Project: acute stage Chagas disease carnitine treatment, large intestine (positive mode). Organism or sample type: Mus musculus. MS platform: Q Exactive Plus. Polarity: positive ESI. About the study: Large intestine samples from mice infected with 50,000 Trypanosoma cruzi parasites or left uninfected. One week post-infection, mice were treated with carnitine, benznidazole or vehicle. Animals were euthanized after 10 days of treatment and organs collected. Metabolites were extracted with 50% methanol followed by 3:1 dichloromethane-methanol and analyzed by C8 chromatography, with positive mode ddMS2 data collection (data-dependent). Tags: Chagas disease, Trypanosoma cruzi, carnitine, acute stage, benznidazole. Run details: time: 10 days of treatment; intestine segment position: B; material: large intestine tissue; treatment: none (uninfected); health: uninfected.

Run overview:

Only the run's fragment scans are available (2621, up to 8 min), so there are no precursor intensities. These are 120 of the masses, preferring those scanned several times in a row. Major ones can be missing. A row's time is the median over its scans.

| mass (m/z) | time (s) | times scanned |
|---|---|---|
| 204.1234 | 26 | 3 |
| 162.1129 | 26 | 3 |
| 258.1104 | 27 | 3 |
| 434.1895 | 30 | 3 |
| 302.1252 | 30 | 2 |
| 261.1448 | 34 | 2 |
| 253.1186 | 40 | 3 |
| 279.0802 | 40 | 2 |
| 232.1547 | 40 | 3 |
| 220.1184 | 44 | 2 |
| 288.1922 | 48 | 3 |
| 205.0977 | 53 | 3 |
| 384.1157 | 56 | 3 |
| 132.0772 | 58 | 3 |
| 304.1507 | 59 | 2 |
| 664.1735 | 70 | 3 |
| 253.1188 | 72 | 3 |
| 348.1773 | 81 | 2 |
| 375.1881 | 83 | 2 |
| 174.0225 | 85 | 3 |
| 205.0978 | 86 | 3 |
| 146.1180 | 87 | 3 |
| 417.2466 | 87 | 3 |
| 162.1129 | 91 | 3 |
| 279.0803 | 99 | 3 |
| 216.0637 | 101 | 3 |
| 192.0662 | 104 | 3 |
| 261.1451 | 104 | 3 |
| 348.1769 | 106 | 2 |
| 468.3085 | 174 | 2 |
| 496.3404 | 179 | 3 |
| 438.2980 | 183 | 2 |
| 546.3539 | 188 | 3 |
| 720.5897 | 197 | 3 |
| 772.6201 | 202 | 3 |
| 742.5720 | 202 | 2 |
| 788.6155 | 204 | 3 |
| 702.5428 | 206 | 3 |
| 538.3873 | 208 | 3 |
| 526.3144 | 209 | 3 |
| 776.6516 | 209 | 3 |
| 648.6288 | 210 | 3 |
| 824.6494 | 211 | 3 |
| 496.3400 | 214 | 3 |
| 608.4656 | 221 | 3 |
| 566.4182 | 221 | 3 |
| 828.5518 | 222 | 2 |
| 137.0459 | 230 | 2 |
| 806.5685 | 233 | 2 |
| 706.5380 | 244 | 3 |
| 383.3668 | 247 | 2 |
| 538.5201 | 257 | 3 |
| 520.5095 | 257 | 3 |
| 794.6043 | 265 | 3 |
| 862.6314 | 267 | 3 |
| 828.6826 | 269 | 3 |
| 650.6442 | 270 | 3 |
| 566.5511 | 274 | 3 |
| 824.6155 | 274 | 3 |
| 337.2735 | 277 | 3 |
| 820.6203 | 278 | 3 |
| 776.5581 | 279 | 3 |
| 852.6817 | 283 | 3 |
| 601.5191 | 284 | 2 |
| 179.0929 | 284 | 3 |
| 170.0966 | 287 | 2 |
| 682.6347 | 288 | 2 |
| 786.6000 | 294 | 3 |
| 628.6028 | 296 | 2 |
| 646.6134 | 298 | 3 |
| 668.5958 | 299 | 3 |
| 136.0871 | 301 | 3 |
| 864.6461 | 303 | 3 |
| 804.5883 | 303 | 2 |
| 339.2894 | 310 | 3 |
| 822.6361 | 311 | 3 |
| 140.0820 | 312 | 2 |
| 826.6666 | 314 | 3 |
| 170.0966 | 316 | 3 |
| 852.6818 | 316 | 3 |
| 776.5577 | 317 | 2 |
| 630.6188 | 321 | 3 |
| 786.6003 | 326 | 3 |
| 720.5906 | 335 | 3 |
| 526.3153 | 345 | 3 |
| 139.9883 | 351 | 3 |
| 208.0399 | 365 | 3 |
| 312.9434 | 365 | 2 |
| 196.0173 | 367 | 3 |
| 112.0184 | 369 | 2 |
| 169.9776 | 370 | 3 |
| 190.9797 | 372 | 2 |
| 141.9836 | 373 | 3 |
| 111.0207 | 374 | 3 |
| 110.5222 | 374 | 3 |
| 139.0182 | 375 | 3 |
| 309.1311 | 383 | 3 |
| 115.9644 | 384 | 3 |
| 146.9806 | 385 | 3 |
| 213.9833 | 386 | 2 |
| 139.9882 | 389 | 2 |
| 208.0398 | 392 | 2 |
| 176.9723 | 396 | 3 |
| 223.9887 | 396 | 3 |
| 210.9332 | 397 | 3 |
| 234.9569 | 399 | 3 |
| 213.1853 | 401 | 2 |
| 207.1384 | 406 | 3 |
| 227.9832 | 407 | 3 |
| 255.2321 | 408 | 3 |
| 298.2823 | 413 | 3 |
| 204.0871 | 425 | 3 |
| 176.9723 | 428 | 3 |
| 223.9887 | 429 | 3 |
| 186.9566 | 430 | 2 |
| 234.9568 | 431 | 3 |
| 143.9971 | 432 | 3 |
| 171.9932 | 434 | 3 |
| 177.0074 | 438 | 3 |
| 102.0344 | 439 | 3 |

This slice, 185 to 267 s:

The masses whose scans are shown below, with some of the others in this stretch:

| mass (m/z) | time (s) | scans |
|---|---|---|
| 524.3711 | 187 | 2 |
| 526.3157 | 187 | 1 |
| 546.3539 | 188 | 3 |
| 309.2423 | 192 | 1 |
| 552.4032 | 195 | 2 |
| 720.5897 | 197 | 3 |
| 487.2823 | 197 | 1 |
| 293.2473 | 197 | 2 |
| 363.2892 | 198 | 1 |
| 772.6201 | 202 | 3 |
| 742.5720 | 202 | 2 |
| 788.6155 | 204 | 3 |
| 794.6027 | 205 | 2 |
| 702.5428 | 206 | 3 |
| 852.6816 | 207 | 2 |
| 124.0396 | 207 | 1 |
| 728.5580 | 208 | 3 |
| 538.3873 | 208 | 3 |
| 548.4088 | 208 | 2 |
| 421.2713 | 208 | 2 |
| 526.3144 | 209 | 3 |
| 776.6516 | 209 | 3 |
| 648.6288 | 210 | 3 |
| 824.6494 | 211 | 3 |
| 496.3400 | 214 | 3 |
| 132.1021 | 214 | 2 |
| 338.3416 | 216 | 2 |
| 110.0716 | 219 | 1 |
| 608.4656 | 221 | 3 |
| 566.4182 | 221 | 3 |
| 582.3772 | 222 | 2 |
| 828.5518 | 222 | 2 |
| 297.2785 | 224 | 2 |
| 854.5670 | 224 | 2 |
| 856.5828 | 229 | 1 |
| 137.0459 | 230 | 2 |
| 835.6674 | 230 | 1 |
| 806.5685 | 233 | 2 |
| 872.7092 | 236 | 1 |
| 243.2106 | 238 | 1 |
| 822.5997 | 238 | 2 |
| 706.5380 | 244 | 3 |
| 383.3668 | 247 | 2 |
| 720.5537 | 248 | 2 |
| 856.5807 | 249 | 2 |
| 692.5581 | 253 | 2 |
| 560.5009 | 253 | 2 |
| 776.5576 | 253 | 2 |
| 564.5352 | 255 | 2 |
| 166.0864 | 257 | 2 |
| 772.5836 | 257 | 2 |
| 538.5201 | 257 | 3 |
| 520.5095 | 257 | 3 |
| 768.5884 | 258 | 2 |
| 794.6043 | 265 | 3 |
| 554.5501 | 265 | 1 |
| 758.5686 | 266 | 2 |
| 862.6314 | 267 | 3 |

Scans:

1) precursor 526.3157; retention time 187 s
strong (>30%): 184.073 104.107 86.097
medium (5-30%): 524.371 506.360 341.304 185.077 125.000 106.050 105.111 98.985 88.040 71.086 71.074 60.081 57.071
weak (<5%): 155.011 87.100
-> A weak lead: LPS 18:0, C24H48NO9P, [M+H]+. (p = 0.68).
Fragment ions: 57.071 C4H9+ | 60.081 C3H10N+ | 71.086 C5H11+ | 86.097 C5H12N+ | 88.040 C3H6NO2+ | 98.985 H4O4P+ | 104.107 C5H14NO+ | 106.050 C3H8NO3+ | 125.000 C2H6O4P+ | 155.011 C3H8O5P+ | 184.073 C5H15NO4P+ | 341.304 C21H41O3+

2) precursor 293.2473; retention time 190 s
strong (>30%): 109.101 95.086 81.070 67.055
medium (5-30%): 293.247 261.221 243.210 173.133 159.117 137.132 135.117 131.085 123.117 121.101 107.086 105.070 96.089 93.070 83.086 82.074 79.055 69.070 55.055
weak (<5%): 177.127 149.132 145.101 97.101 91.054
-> A weak lead: FA 18:3 methyl ester, C19H32O2, [M+H]+. (p = 0.59).
Fragment ions: 55.055 C4H7+ | 67.055 C5H7+ | 69.070 C5H9+ | 79.055 C6H7+ | 81.070 C6H9+ | 83.086 C6H11+ | 91.054 C7H7+ | 93.070 C7H9+ | 95.086 C7H11+ | 97.101 C7H13+ | 105.070 C8H9+ | 107.086 C8H11+ | 109.101 C8H13+ | 121.101 C9H13+ | 123.117 C9H15+ | 131.085 C10H11+ | 135.117 C10H15+ | 137.132 C10H17+ | 145.101 C11H13+ | 149.132 C11H17+ | 159.117 C12H15+ | 177.127 C12H17O+ | 261.221 C18H29O+ (CH4O lost) | 293.247 C19H33O2+ (precursor)

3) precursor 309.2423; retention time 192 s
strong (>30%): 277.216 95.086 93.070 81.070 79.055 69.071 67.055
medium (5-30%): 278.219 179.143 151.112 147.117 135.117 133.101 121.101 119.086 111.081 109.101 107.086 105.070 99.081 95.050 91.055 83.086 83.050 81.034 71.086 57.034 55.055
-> Composition C19H33O3+; not identified further. (p = 1.00). Class: Fatty Acyls.
Fragment ions: 55.055 C4H7+ | 57.034 C3H5O+ | 67.055 C5H7+ | 69.071 C5H9+ | 71.086 C5H11+ | 79.055 C6H7+ | 81.034 C5H5O+ | 81.070 C6H9+ | 83.050 C5H7O+ | 83.086 C6H11+ | 91.055 C7H7+ | 93.070 C7H9+ | 95.050 C6H7O+ | 95.086 C7H11+ | 99.081 C6H11O+ | 105.070 C8H9+ | 107.086 C8H11+ | 109.101 C8H13+ | 111.081 C7H11O+ | 119.086 C9H11+ | 121.101 C9H13+ | 133.101 C10H13+ | 135.117 C10H15+ | 147.117 C11H15+ | 151.112 C10H15O+ | 179.143 C12H19O+ | 277.216 C18H29O2+ (CH4O lost)

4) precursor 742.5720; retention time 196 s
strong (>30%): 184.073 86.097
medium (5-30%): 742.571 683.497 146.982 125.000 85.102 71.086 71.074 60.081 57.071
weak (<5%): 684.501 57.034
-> Tentative composition C40H82NNaO7P+. (p = 0.53).
Fragment ions: 57.034 C3H5O+ | 57.071 C4H9+ | 60.081 C3H10N+ | 71.086 C5H11+ | 85.102 C6H13+ | 86.097 C5H12N+ | 146.982 C2H5NaO4P+ | 683.497 C37H73NaO7P+ (C3H9N lost) | 742.571 C40H82NNaO7P+ (precursor)

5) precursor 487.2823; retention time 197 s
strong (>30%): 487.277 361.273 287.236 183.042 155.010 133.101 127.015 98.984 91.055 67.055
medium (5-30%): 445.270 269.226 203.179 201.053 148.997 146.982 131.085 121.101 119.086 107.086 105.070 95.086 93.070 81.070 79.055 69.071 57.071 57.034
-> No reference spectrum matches. Formula candidates: C23H45NaO7P+, score 0.18. Small ions: 133.101 C10H13+, 131.085 C10H11+, 121.101 C9H13+, 119.086 C9H11+, 107.086 C8H11+, 105.070 C8H9+, 95.086 C7H11+, 93.070 C7H9+, 91.055 C7H7+, 81.070 C6H9+, 79.055 C6H7+, 69.071 C5H9+, 67.055 C5H7+, 57.071 C4H9+, 57.034 C3H5O+. Commonly read as 91.055 (benzyl or tropylium), though other structures fit.

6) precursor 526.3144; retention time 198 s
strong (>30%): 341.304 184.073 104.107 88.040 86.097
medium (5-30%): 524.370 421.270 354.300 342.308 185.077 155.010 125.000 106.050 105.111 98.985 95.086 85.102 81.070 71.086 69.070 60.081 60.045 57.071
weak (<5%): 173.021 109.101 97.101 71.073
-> A weak lead: LPS 18:0, C24H48NO9P, [M+H]+. (p = 0.68).
Fragment ions: 57.071 C4H9+ | 60.045 C2H6NO+ | 60.081 C3H10N+ | 69.070 C5H9+ | 71.086 C5H11+ | 81.070 C6H9+ | 85.102 C6H13+ | 86.097 C5H12N+ | 88.040 C3H6NO2+ | 95.086 C7H11+ | 97.101 C7H13+ | 98.985 H4O4P+ | 104.107 C5H14NO+ | 106.050 C3H8NO3+ | 109.101 C8H13+ | 125.000 C2H6O4P+ | 155.010 C3H8O5P+ | 173.021 C3H10O6P+ | 184.073 C5H15NO4P+ | 341.304 C21H41O3+ | 354.300 C21H40NO3+

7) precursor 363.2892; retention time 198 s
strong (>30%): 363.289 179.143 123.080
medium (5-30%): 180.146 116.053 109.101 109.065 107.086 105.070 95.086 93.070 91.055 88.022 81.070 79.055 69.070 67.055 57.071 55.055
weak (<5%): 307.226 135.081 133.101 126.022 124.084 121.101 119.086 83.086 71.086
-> Composition C23H39O3+; not identified further. (p = 0.96).
Fragment ions: 55.055 C4H7+ | 57.071 C4H9+ | 67.055 C5H7+ | 69.070 C5H9+ | 71.086 C5H11+ | 79.055 C6H7+ | 81.070 C6H9+ | 83.086 C6H11+ | 91.055 C7H7+ | 93.070 C7H9+ | 95.086 C7H11+ | 105.070 C8H9+ | 107.086 C8H11+ | 109.065 C7H9O+ | 109.101 C8H13+ | 119.086 C9H11+ | 121.101 C9H13+ | 123.080 C8H11O+ | 133.101 C10H13+ | 135.081 C9H11O+ | 179.143 C12H19O+ | 307.226 C19H31O3+ (C4H8 lost) | 363.289 C23H39O3+ (precursor)

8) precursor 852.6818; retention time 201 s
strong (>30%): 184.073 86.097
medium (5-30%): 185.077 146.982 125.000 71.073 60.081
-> A weak lead: PC O-42:4, C50H94NO7P, [M+H]+. (p = 0.68).
Fragment ions: 60.081 C3H10N+ | 86.097 C5H12N+ | 125.000 C2H6O4P+ | 184.073 C5H15NO4P+

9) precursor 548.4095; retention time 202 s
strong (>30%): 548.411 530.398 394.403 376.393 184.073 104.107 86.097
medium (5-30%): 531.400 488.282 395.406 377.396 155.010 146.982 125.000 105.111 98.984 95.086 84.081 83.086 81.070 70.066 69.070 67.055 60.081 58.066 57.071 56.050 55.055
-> Ion C29H59NO6P+, likely [M+H]+ of C29H58NO6P; structure open. (p = 0.88).
Fragment ions: 55.055 C4H7+ | 56.050 C3H6N+ | 57.071 C4H9+ | 58.066 C3H8N+ | 60.081 C3H10N+ | 67.055 C5H7+ | 69.070 C5H9+ | 70.066 C4H8N+ | 81.070 C6H9+ | 83.086 C6H11+ | 84.081 C5H10N+ | 86.097 C5H12N+ | 95.086 C7H11+ | 98.984 H4O4P+ | 104.107 C5H14NO+ | 125.000 C2H6O4P+ | 155.010 C3H8O5P+ | 184.073 C5H15NO4P+ | 376.393 C26H50N+ | 394.403 C26H52NO+ | 530.398 C29H57NO5P+ (H2O lost) | 548.411 C29H59NO6P+ (precursor)

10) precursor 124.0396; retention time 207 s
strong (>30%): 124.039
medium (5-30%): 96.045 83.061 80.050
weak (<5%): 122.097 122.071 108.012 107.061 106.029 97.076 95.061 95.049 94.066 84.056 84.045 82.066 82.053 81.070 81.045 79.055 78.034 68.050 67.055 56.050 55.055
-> [M+H]+ of C6H5NO2, probably nicotinic acid, O=C(O)c1cccnc1. (p = 0.70). Class: Pyridines and derivatives. A better scan would help confirm this.
Fragment ions: 68.050 C4H6N+ (C2O2 lost) | 78.034 C5H4N+ (CH2O2 lost) | 80.050 C5H6N+ (CO2 lost) | 96.045 C5H6NO+ (CO lost) | 106.029 C6H4NO+ (H2O lost) | 124.039 C6H6NO2+ (precursor)
Candidates for C6H5NO2 [M+H]+, with the chance of each: nicotinic acid, O=C(O)c1cccnc1, p=0.70 | Isonicotinic acid, O=C(O)c1ccncc1, p=0.07 | 1,4-dihydrofuro[3,4-b]pyrrol-6-one, O=C1OCc2cc[nH]c21, p=0.03 | none of these, p=0.20

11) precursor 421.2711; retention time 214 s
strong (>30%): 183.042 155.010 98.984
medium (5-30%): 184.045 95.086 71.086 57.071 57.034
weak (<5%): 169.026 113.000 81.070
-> Tentative composition C21H42O6P+. (p = 0.58).
Fragment ions: 57.034 C3H5O+ | 57.071 C4H9+ | 71.086 C5H11+ | 81.070 C6H9+ | 95.086 C7H11+ | 98.984 H4O4P+ | 113.000 CH6O4P+ | 155.010 C3H8O5P+ | 169.026 C4H10O5P+ | 183.042 C5H12O5P+

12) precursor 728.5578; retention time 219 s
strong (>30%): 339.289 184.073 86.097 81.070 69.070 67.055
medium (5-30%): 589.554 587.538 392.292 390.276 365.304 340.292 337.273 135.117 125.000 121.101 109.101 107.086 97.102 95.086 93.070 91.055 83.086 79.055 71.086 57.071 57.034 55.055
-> Tentative composition C41H79NO7P+. A better scan would help confirm this. (p = 0.88).
Fragment ions: 55.055 C4H7+ | 57.034 C3H5O+ | 57.071 C4H9+ | 67.055 C5H7+ | 69.070 C5H9+ | 71.086 C5H11+ | 79.055 C6H7+ | 81.070 C6H9+ | 83.086 C6H11+ | 86.097 C5H12N+ | 91.055 C7H7+ | 93.070 C7H9+ | 95.086 C7H11+ | 97.102 C7H13+ | 107.086 C8H11+ | 109.101 C8H13+ | 121.101 C9H13+ | 125.000 C2H6O4P+ | 135.117 C10H15+ | 184.073 C5H15NO4P+ | 337.273 C21H37O3+ | 339.289 C21H39O3+ | 365.304 C23H41O3+ | 390.276 C20H41NO4P+ | 392.292 C20H43NO4P+ | 589.554 C39H73O3+

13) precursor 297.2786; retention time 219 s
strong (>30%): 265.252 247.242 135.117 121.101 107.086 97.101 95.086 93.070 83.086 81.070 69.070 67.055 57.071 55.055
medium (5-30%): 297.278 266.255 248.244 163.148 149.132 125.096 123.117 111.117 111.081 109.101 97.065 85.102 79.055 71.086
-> A weak lead: FA 18:1 methyl ester, C19H36O2, [M+H]+. (p = 0.65).
Fragment ions: 55.055 C4H7+ | 57.071 C4H9+ | 67.055 C5H7+ | 69.070 C5H9+ | 71.086 C5H11+ | 79.055 C6H7+ | 81.070 C6H9+ | 83.086 C6H11+ | 85.102 C6H13+ | 93.070 C7H9+ | 95.086 C7H11+ | 97.065 C6H9O+ | 97.101 C7H13+ | 107.086 C8H11+ | 109.101 C8H13+ | 111.081 C7H11O+ | 111.117 C8H15+ | 121.101 C9H13+ | 123.117 C9H15+ | 125.096 C8H13O+ | 135.117 C10H15+ | 149.132 C11H17+ | 163.148 C12H19+ | 247.242 C18H31+ | 265.252 C18H33O+ (CH4O lost) | 297.278 C19H37O2+ (precursor)

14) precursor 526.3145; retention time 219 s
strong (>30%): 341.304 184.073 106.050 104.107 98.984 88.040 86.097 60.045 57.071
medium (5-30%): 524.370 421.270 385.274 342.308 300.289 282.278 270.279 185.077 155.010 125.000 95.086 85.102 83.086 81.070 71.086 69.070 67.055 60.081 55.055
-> A weak lead: LPS 18:0, C24H48NO9P, [M+H]+. (p = 0.89).
Fragment ions: 55.055 C4H7+ | 57.071 C4H9+ | 60.045 C2H6NO+ | 60.081 C3H10N+ | 67.055 C5H7+ | 69.070 C5H9+ | 71.086 C5H11+ | 81.070 C6H9+ | 83.086 C6H11+ | 85.102 C6H13+ | 86.097 C5H12N+ | 88.040 C3H6NO2+ | 95.086 C7H11+ | 98.984 H4O4P+ | 104.107 C5H14NO+ | 106.050 C3H8NO3+ | 125.000 C2H6O4P+ | 155.010 C3H8O5P+ | 184.073 C5H15NO4P+ | 270.279 C17H36NO+ | 300.289 C18H38NO2+ | 341.304 C21H41O3+ | 421.270 C21H42O6P+

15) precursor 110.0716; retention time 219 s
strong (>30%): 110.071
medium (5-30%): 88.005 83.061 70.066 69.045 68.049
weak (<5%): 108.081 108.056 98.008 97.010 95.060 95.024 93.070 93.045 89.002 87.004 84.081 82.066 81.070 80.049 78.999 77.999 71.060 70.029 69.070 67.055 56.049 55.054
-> Composition C5H8N3+; not identified further.

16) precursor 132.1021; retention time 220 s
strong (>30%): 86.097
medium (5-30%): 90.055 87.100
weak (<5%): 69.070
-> Tentatively Leucine, CC(C)CC(N)C(=O)O or a related isomer (C6H13NO2, [M+H]+). (p = 0.65). Class: Carboxylic acids and derivatives.
Fragment ions: 69.070 C5H9+ (CH5NO2 lost) | 86.097 C5H12N+ (CH2O2 lost) | 90.055 C3H8NO2+ (C3H6 lost)

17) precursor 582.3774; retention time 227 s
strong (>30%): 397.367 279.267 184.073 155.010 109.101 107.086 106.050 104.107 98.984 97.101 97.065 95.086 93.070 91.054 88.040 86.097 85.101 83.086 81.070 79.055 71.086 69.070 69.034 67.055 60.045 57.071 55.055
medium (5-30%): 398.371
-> Ion C28H57NO9P+, likely [M+H]+ of C28H56NO9P; structure open. (p = 0.94).
Fragment ions: 55.055 C4H7+ | 57.071 C4H9+ | 60.045 C2H6NO+ | 67.055 C5H7+ | 69.034 C4H5O+ | 69.070 C5H9+ | 71.086 C5H11+ | 79.055 C6H7+ | 81.070 C6H9+ | 83.086 C6H11+ | 85.101 C6H13+ | 86.097 C5H12N+ | 88.040 C3H6NO2+ | 91.054 C7H7+ | 93.070 C7H9+ | 95.086 C7H11+ | 97.065 C6H9O+ | 97.101 C7H13+ | 98.984 H4O4P+ | 104.107 C5H14NO+ | 106.050 C3H8NO3+ | 107.086 C8H11+ | 109.101 C8H13+ | 155.010 C3H8O5P+ | 184.073 C5H15NO4P+ | 397.367 C25H49O3+

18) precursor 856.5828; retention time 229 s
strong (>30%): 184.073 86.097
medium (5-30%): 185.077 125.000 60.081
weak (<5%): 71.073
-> PC 42:9, C50H82NO8P, [M+H]+; phosphatidylcholine by its class-specific fragments.
Fragment ions: 60.081 C3H10N+ | 86.097 C5H12N+ | 125.000 C2H6O4P+ | 184.073 C5H15NO4P+

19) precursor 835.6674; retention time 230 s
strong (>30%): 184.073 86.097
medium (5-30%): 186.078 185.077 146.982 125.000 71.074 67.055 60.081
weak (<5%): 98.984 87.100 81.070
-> Tentative composition C47H93N2NaO6P+. (p = 0.60).
Fragment ions: 60.081 C3H10N+ | 67.055 C5H7+ | 81.070 C6H9+ | 86.097 C5H12N+ | 146.982 C2H5NaO4P+

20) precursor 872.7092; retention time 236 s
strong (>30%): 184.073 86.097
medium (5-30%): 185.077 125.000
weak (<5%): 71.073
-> PC 42:1, C50H98NO8P, [M+H]+; phosphatidylcholine by its class-specific fragments.
Fragment ions: 86.097 C5H12N+ | 125.000 C2H6O4P+ | 184.073 C5H15NO4P+

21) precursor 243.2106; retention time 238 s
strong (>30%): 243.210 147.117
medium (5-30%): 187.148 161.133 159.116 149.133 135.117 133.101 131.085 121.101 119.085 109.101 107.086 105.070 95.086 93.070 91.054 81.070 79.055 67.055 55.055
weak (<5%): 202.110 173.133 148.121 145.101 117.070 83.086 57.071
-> Composition C18H27+; not identified further. (p = 1.00).
Fragment ions: 55.055 C4H7+ | 57.071 C4H9+ | 67.055 C5H7+ | 79.055 C6H7+ | 81.070 C6H9+ | 83.086 C6H11+ | 91.054 C7H7+ | 93.070 C7H9+ | 95.086 C7H11+ | 105.070 C8H9+ | 107.086 C8H11+ | 109.101 C8H13+ | 117.070 C9H9+ | 119.085 C9H11+ | 121.101 C9H13+ | 131.085 C10H11+ | 133.101 C10H13+ | 135.117 C10H15+ | 145.101 C11H13+ (C7H14 lost) | 147.117 C11H15+ (C7H12 lost) | 149.133 C11H17+ (C7H10 lost) | 159.116 C12H15+ (C6H12 lost) | 161.133 C12H17+ (C6H10 lost) | 173.133 C13H17+ (C5H10 lost) | 187.148 C14H19+ (C4H8 lost) | 243.210 C18H27+ (precursor)

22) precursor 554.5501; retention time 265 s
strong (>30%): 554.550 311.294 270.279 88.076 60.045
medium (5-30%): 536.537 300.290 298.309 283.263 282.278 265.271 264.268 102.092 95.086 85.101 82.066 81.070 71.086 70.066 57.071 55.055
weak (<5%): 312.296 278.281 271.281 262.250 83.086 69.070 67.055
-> Tentative composition C35H72NO3+. (p = 0.88).
Fragment ions: 55.055 C4H7+ | 57.071 C4H9+ | 60.045 C2H6NO+ | 67.055 C5H7+ | 69.070 C5H9+ | 70.066 C4H8N+ | 71.086 C5H11+ | 81.070 C6H9+ | 82.066 C5H8N+ | 83.086 C6H11+ | 85.101 C6H13+ | 88.076 C4H10NO+ | 95.086 C7H11+ | 102.092 C5H12NO+ | 264.268 C18H34N+ | 270.279 C17H36NO+ | 283.263 C18H35O2+ | 300.290 C18H38NO2+ | 311.294 C20H39O2+ | 554.550 C35H72NO3+ (precursor)

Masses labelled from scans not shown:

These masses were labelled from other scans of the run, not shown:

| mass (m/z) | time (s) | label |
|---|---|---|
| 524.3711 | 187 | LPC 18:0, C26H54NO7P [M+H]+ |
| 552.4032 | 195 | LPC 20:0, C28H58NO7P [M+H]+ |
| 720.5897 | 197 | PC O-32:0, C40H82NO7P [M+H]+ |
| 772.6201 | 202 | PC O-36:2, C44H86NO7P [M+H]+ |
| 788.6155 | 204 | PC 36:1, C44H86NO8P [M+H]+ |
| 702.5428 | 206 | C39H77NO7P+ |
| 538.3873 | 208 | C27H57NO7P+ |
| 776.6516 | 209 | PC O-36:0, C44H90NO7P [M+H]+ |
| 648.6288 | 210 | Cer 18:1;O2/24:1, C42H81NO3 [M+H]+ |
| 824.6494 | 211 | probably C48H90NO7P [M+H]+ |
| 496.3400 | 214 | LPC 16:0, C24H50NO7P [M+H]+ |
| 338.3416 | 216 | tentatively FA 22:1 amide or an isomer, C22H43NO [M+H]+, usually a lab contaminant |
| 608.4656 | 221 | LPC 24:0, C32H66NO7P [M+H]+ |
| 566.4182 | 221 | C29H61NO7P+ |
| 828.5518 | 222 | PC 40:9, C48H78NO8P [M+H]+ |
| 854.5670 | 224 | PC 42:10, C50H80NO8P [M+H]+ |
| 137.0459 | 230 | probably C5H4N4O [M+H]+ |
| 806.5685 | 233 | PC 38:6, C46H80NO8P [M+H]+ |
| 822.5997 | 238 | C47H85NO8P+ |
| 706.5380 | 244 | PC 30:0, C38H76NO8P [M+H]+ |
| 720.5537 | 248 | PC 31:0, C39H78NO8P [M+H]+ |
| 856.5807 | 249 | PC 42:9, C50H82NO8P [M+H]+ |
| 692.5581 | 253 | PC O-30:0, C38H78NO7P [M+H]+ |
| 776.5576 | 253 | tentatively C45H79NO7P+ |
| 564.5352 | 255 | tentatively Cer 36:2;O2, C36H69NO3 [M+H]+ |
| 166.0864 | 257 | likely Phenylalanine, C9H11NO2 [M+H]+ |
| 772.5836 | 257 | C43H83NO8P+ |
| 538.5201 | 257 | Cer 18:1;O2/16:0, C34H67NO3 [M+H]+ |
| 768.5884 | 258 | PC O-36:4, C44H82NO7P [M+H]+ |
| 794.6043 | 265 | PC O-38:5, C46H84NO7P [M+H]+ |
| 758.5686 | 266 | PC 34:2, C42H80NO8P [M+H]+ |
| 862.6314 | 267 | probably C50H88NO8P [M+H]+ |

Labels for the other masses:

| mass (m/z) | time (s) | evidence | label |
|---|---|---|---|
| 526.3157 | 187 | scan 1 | tentatively LPS 18:0, C24H48NO9P [M+H]+ |
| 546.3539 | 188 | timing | probably [M+Na]+ of the molecule that gives 524.3711 (LPC 18:0) |
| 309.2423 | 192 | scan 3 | C19H33O3+ |
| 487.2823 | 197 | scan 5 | no label |
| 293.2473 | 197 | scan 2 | tentatively FA 18:3 methyl ester, C19H32O2 [M+H]+ |
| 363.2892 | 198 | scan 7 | C23H39O3+ |
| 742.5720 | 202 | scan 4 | tentatively C40H82NNaO7P+ |
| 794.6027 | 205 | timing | probably [M+Na]+ of the molecule that gives 772.6201 (PC O-36:2) |
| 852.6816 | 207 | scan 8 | tentatively PC O-42:4, C50H94NO7P [M+H]+ |
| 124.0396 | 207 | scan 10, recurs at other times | likely nicotinic acid, C6H5NO2 [M+H]+ (perhaps background, or a peak's tail) |
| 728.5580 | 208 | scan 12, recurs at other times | tentatively C41H79NO7P+ (perhaps background, or a peak's tail) |
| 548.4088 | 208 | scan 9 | probably C29H58NO6P [M+H]+ |
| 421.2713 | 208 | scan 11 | tentatively C21H42O6P+ |
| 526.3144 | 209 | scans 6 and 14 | tentatively LPS 18:0, C24H48NO9P [M+H]+ |
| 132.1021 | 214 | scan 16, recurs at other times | tentatively Leucine or an isomer, C6H13NO2 [M+H]+ (perhaps background, or a peak's tail) |
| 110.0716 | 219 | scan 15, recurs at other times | probably C5H8N3+ (perhaps background, or a peak's tail) |
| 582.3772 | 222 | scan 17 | probably C28H56NO9P [M+H]+ |
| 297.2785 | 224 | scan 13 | tentatively FA 18:1 methyl ester, C19H36O2 [M+H]+ |
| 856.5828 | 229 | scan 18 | PC 42:9, C50H82NO8P [M+H]+ |
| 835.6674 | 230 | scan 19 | tentatively C47H93N2NaO6P+ |
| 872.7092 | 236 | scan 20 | PC 42:1, C50H98NO8P [M+H]+ |
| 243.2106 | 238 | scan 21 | C18H27+ |
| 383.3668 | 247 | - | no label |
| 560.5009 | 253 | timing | probably [M+Na]+ of the molecule that gives 538.5201 (Cer 18:1;O2/16:0) |
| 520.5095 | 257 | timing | probably [M+H-H2O]+ of the molecule that gives 538.5201 (Cer 18:1;O2/16:0) |
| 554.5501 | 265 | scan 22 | tentatively C35H72NO3+ |

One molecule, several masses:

- At 187 s, 2 masses probably come from one molecule, LPC 18:0 (C26H54NO7P): 524.3711 [M+H]+ and 546.3539 [M+Na]+.
- At 202 s, 2 masses probably come from one molecule, PC O-36:2 (C44H86NO7P): 772.6201 [M+H]+ and 794.6027 [M+Na]+.
- At 257 s, 3 masses probably come from one molecule, Cer 18:1;O2/16:0 (C34H67NO3): 538.5201 [M+H]+, 560.5009 [M+Na]+ and 520.5095 [M+H-H2O]+.